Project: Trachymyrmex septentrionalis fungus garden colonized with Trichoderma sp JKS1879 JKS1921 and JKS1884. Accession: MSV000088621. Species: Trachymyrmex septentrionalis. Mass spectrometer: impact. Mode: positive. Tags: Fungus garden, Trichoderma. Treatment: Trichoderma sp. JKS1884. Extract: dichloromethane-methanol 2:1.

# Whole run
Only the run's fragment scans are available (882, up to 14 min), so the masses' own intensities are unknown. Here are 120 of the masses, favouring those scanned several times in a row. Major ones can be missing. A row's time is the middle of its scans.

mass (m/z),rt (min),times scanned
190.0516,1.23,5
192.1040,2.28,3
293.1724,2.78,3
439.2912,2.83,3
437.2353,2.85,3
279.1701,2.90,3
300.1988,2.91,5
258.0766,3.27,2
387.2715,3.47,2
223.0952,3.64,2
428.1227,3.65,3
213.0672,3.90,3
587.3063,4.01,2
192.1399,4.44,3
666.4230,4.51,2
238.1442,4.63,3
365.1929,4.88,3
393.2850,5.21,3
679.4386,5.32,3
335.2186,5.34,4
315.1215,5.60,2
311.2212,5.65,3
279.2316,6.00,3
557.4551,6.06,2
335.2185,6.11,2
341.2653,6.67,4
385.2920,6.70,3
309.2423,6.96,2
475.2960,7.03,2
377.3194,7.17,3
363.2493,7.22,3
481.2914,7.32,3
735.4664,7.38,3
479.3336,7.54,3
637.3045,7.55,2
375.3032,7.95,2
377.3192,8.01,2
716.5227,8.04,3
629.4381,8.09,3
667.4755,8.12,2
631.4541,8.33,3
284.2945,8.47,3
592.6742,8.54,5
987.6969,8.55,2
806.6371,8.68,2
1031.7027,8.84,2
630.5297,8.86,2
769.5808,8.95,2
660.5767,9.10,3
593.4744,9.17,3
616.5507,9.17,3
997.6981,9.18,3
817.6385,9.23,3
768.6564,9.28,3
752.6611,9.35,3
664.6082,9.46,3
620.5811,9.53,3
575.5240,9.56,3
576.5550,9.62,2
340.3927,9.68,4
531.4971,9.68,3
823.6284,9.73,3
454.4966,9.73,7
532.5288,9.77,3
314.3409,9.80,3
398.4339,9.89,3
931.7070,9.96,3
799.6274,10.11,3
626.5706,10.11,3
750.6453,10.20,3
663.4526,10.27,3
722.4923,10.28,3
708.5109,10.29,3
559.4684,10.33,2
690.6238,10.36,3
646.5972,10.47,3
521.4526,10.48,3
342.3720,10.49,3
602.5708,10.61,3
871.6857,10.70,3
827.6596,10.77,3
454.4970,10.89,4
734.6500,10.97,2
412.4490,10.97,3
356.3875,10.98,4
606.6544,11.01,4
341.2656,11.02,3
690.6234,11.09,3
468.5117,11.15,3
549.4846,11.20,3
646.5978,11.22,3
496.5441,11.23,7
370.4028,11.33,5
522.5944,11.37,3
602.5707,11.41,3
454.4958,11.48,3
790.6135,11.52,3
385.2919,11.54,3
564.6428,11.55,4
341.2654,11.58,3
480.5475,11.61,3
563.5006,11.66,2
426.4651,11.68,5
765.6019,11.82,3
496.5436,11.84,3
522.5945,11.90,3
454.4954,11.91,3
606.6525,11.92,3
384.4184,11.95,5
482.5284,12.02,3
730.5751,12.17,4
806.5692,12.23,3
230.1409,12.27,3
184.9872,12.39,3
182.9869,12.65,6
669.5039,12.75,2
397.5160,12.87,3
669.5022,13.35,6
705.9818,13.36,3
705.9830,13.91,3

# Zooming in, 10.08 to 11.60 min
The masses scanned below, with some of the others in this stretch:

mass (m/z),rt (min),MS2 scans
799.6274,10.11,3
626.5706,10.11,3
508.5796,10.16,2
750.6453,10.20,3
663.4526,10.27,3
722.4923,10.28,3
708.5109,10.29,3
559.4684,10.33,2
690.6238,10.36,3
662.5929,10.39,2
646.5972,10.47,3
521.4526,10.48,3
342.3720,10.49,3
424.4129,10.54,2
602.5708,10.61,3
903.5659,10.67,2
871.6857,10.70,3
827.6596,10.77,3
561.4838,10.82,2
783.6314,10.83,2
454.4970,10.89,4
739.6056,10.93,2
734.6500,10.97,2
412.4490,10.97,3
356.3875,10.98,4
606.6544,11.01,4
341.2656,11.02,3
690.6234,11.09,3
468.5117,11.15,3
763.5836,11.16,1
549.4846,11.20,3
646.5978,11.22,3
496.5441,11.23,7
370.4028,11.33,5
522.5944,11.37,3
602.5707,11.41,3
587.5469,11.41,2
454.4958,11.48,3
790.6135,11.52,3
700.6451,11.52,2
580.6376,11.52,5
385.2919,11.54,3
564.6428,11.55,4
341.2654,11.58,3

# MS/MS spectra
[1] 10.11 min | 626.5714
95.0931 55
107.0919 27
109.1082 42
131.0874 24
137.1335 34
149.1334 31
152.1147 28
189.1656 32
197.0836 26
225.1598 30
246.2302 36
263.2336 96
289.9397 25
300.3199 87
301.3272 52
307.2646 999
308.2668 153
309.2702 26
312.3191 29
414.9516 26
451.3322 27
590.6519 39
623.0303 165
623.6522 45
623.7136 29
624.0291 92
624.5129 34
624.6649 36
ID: Tentative composition C38H76NO5+.
Peaks:
- 307.2646: C20H35O2+

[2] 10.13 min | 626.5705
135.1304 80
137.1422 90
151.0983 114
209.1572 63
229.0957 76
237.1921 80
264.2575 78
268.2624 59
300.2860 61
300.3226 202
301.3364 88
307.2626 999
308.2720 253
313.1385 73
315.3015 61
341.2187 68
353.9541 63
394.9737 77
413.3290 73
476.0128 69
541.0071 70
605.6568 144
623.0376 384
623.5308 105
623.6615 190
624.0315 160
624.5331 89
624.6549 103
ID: Tentative composition C38H76NO5+. Confidence 0.57.
Peaks:
- 151.0983: C6H15O4+
- 307.2626: C20H35O2+
- 413.3290: C24H45O5+

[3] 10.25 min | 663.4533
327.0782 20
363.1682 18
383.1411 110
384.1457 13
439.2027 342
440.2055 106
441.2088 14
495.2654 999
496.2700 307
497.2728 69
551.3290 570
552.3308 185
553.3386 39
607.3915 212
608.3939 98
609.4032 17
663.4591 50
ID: Neutral formula C42H63O4P ([M+H]+); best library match Tris(2,4-di-tert-butylphenyl)phosphate, SMILES CC(C)(C)c1ccc(OP(=O)(Oc2ccc(C(C)(C)C)cc2C(C)(C)C)Oc2ccc(C(C)(C)C)cc2C(C)(C)C)c(C(C)(C)C)c1. A positional isomer or stereoisomer could give the same spectrum. Class: Organic phosphoric acids and derivatives.
Peaks:
- 327.0782: C18H16O4P+
- 383.1411: C22H24O4P+
- 439.2027: C26H32O4P+
- 495.2654: C30H40O4P+
- 551.3290: C34H48O4P+
- 607.3915: C38H56O4P+ (C4H8 lost)
- 663.4591: C42H64O4P+ precursor

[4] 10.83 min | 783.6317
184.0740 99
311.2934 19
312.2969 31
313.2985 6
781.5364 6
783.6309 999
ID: Lipid: SM 40:3;O2 (C45H87N2O6P, [M+H]+).
Peaks:
- 184.0740: C5H15NO4P+

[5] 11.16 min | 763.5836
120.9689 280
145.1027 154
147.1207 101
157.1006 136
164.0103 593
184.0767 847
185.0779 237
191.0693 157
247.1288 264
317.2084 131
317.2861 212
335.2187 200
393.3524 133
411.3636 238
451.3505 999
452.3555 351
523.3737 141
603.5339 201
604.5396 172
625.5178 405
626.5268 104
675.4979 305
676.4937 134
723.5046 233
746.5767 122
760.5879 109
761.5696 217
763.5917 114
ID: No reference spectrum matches. Formula: undetermined. Fragments with one fitting formula: 145.1027 C11H13+.

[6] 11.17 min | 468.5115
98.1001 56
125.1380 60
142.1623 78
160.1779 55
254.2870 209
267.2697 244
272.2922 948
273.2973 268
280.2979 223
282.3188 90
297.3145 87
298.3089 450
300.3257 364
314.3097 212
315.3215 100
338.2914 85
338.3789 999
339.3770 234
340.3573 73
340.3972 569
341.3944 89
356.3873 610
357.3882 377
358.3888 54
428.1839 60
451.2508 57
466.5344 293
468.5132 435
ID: Ion formula C31H66NO+; adduct and structure open. A better scan would help confirm this.

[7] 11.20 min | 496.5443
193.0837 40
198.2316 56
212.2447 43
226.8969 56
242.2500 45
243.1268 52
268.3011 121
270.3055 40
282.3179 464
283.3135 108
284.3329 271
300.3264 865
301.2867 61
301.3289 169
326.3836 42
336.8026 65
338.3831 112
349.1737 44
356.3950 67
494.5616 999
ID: Ion formula C33H70NO+; adduct and structure open. Confidence 1.00.
Peaks:
- 242.2500: C15H32NO+
- 268.3011: C18H38N+
- 282.3179: C19H40N+
- 284.3329: C19H42N+
- 300.3264: C19H42NO+

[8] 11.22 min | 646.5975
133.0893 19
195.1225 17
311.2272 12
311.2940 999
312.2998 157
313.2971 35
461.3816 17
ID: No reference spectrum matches. Tentative formulas, best first: C38H80NO6+, score 0.34.

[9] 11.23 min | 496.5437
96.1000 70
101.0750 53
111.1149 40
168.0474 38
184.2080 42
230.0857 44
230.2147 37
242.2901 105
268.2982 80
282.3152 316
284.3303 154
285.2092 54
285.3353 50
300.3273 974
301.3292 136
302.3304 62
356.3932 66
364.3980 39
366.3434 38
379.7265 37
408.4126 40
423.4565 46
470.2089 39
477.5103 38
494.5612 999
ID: Ion formula C33H70NO+; adduct and structure open.

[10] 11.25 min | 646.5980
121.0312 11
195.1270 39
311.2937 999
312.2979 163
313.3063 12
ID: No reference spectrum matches. Tentative formulas, best first: C38H80NO6+, score 0.21.

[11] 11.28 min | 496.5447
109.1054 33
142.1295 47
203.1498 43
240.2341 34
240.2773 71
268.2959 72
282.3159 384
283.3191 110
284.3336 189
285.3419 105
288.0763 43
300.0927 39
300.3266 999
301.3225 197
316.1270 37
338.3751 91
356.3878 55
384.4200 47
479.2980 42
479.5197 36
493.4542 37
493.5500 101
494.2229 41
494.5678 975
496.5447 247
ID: Ion formula C33H70NO+; adduct and structure open. Confidence 1.00.
Peaks:
- 282.3159: C19H40N+
- 284.3336: C19H42N+
- 300.3266: C19H42NO+
- 384.4200: C25H54NO+
- 496.5447: C33H70NO+ precursor

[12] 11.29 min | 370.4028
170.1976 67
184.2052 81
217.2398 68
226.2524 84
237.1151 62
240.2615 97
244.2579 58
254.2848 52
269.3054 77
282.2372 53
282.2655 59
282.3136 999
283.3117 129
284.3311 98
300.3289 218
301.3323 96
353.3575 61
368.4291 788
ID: Ion formula C24H52NO+; adduct and structure open. A better scan would help confirm this.

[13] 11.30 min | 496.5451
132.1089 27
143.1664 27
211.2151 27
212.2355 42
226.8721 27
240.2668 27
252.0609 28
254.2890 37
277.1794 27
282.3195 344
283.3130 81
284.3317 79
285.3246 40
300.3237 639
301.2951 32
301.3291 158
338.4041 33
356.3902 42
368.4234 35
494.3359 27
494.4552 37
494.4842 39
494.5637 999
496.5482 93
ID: Tentative composition C33H70NO+. A better scan would help confirm this. Much of the strong signal is not assigned to this ion.

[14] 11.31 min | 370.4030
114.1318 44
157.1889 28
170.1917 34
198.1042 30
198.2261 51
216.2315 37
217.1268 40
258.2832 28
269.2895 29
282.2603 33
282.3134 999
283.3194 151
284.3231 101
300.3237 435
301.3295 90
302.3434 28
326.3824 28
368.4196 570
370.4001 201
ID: Tentative composition C24H52NO+. A better scan would help confirm this.

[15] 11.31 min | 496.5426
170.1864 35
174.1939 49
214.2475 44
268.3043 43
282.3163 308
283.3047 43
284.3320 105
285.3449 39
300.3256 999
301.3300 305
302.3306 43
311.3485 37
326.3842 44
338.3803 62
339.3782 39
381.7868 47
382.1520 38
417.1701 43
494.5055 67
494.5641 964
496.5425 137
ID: Ion formula C33H70NO+; adduct and structure open. Confidence 1.00.
Peaks:
- 282.3163: C19H40N+
- 284.3320: C19H42N+
- 300.3256: C19H42NO+
- 338.3803: C23H48N+
- 496.5425: C33H70NO+ precursor

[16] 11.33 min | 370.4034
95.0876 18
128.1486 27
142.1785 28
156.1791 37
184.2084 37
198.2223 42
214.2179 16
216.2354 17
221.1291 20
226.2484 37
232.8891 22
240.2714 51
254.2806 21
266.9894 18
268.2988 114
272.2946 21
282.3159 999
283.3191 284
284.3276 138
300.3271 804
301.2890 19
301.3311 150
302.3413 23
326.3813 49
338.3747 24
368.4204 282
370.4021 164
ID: Tentative composition C24H52NO+. A better scan would help confirm this. Confidence 0.83.
Peaks:
- 198.2223: C13H28N+
- 240.2714: C16H34N+
- 282.3159: C19H40N+ (C5H12O lost)
- 300.3271: C19H42NO+ (C5H10 lost)
- 326.3813: C22H48N+ (C2H4O lost)
- 370.4021: C24H52NO+ precursor

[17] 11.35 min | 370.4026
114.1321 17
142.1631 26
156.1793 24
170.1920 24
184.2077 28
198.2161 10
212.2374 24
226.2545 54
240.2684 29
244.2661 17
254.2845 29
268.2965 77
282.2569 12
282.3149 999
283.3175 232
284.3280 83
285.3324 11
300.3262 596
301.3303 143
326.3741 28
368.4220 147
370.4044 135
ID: Ion formula C24H52NO+; adduct and structure open. Confidence 0.99. Class: Organonitrogen compounds.
Peaks:
- 226.2545: C15H32N+
- 282.3149: C19H40N+ (C5H12O lost)
- 300.3262: C19H42NO+ (C5H10 lost)
- 370.4044: C24H52NO+ precursor

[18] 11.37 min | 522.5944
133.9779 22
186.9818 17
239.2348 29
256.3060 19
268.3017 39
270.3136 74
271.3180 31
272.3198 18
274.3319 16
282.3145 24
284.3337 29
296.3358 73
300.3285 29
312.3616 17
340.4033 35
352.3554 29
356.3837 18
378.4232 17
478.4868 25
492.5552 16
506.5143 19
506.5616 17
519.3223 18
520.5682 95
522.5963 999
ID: Ion formula C36H76N+; adduct and structure open. A better scan would help confirm this.

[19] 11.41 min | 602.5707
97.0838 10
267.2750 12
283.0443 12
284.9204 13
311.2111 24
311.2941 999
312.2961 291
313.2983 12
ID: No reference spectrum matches. Tentative formulas, best first: C36H76NO5+, score 0.40.

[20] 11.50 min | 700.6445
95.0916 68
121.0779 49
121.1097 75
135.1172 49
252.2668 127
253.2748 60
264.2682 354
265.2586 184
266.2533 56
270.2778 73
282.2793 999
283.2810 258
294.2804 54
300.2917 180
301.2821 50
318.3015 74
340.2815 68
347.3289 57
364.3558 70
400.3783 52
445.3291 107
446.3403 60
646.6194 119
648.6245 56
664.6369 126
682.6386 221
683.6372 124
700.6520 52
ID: C42H86NO6+; most likely C42H85NO6 as [M+H]+. No structure assigned. Confidence 0.75. Class: Sphingolipids.
Peaks:
- 135.1172: C10H15+
- 264.2682: C18H34N+
- 282.2793: C18H36NO+
- 294.2804: C19H36NO+
- 300.2917: C18H38NO2+
- 318.3015: C18H40NO3+
- 400.3783: C24H50NO3+
- 646.6194: C42H80NO3+ (3 H2O lost)
- 682.6386: C42H84NO5+ (H2O lost)
- 700.6520: C42H86NO6+ precursor

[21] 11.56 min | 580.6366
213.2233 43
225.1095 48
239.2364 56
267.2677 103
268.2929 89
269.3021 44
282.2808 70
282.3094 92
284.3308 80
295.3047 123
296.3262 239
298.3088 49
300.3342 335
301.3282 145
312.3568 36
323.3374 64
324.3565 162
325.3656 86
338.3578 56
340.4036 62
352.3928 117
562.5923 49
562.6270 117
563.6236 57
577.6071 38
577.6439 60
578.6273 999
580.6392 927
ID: Tentative composition C39H82NO+.

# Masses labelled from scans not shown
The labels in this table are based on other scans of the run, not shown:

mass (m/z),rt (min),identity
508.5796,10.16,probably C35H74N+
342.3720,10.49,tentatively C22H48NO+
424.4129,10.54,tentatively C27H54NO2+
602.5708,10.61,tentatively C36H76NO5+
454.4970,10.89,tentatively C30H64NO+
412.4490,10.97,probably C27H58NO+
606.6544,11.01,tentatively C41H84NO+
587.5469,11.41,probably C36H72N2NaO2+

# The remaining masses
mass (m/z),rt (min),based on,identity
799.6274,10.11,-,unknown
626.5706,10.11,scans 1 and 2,tentatively C38H76NO5+
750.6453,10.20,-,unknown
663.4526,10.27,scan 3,"putatively Tris(2,4-di-tert-butylphenyl)phosphate, C42H63O4P [M+H]+, usually a lab contaminant"
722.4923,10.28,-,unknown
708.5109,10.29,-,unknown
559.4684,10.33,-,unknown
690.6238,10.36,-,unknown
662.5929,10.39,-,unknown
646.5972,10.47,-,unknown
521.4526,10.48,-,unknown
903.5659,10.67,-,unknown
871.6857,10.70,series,"probably a PEG-type polymer or detergent, one of a series 44.026 Da apart in neutral mass"
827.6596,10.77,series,"probably a PEG-type polymer or detergent, one of a series 44.026 Da apart in neutral mass"
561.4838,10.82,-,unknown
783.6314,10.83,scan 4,"SM 40:3;O2, C45H87N2O6P [M+H]+"
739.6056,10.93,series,"probably a PEG-type polymer or detergent, one of a series 44.026 Da apart in neutral mass"
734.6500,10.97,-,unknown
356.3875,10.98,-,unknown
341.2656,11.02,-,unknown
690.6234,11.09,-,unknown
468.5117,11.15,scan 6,probably C31H66NO+
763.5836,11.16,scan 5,unknown
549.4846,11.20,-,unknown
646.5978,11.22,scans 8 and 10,unknown
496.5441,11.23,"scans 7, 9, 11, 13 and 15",C33H70NO+
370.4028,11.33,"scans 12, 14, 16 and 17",probably C24H52NO+
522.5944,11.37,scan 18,probably C36H76N+
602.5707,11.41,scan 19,unknown
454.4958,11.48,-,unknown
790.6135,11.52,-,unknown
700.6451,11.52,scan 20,probably C42H85NO6 [M+H]+
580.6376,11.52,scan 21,tentatively C39H82NO+
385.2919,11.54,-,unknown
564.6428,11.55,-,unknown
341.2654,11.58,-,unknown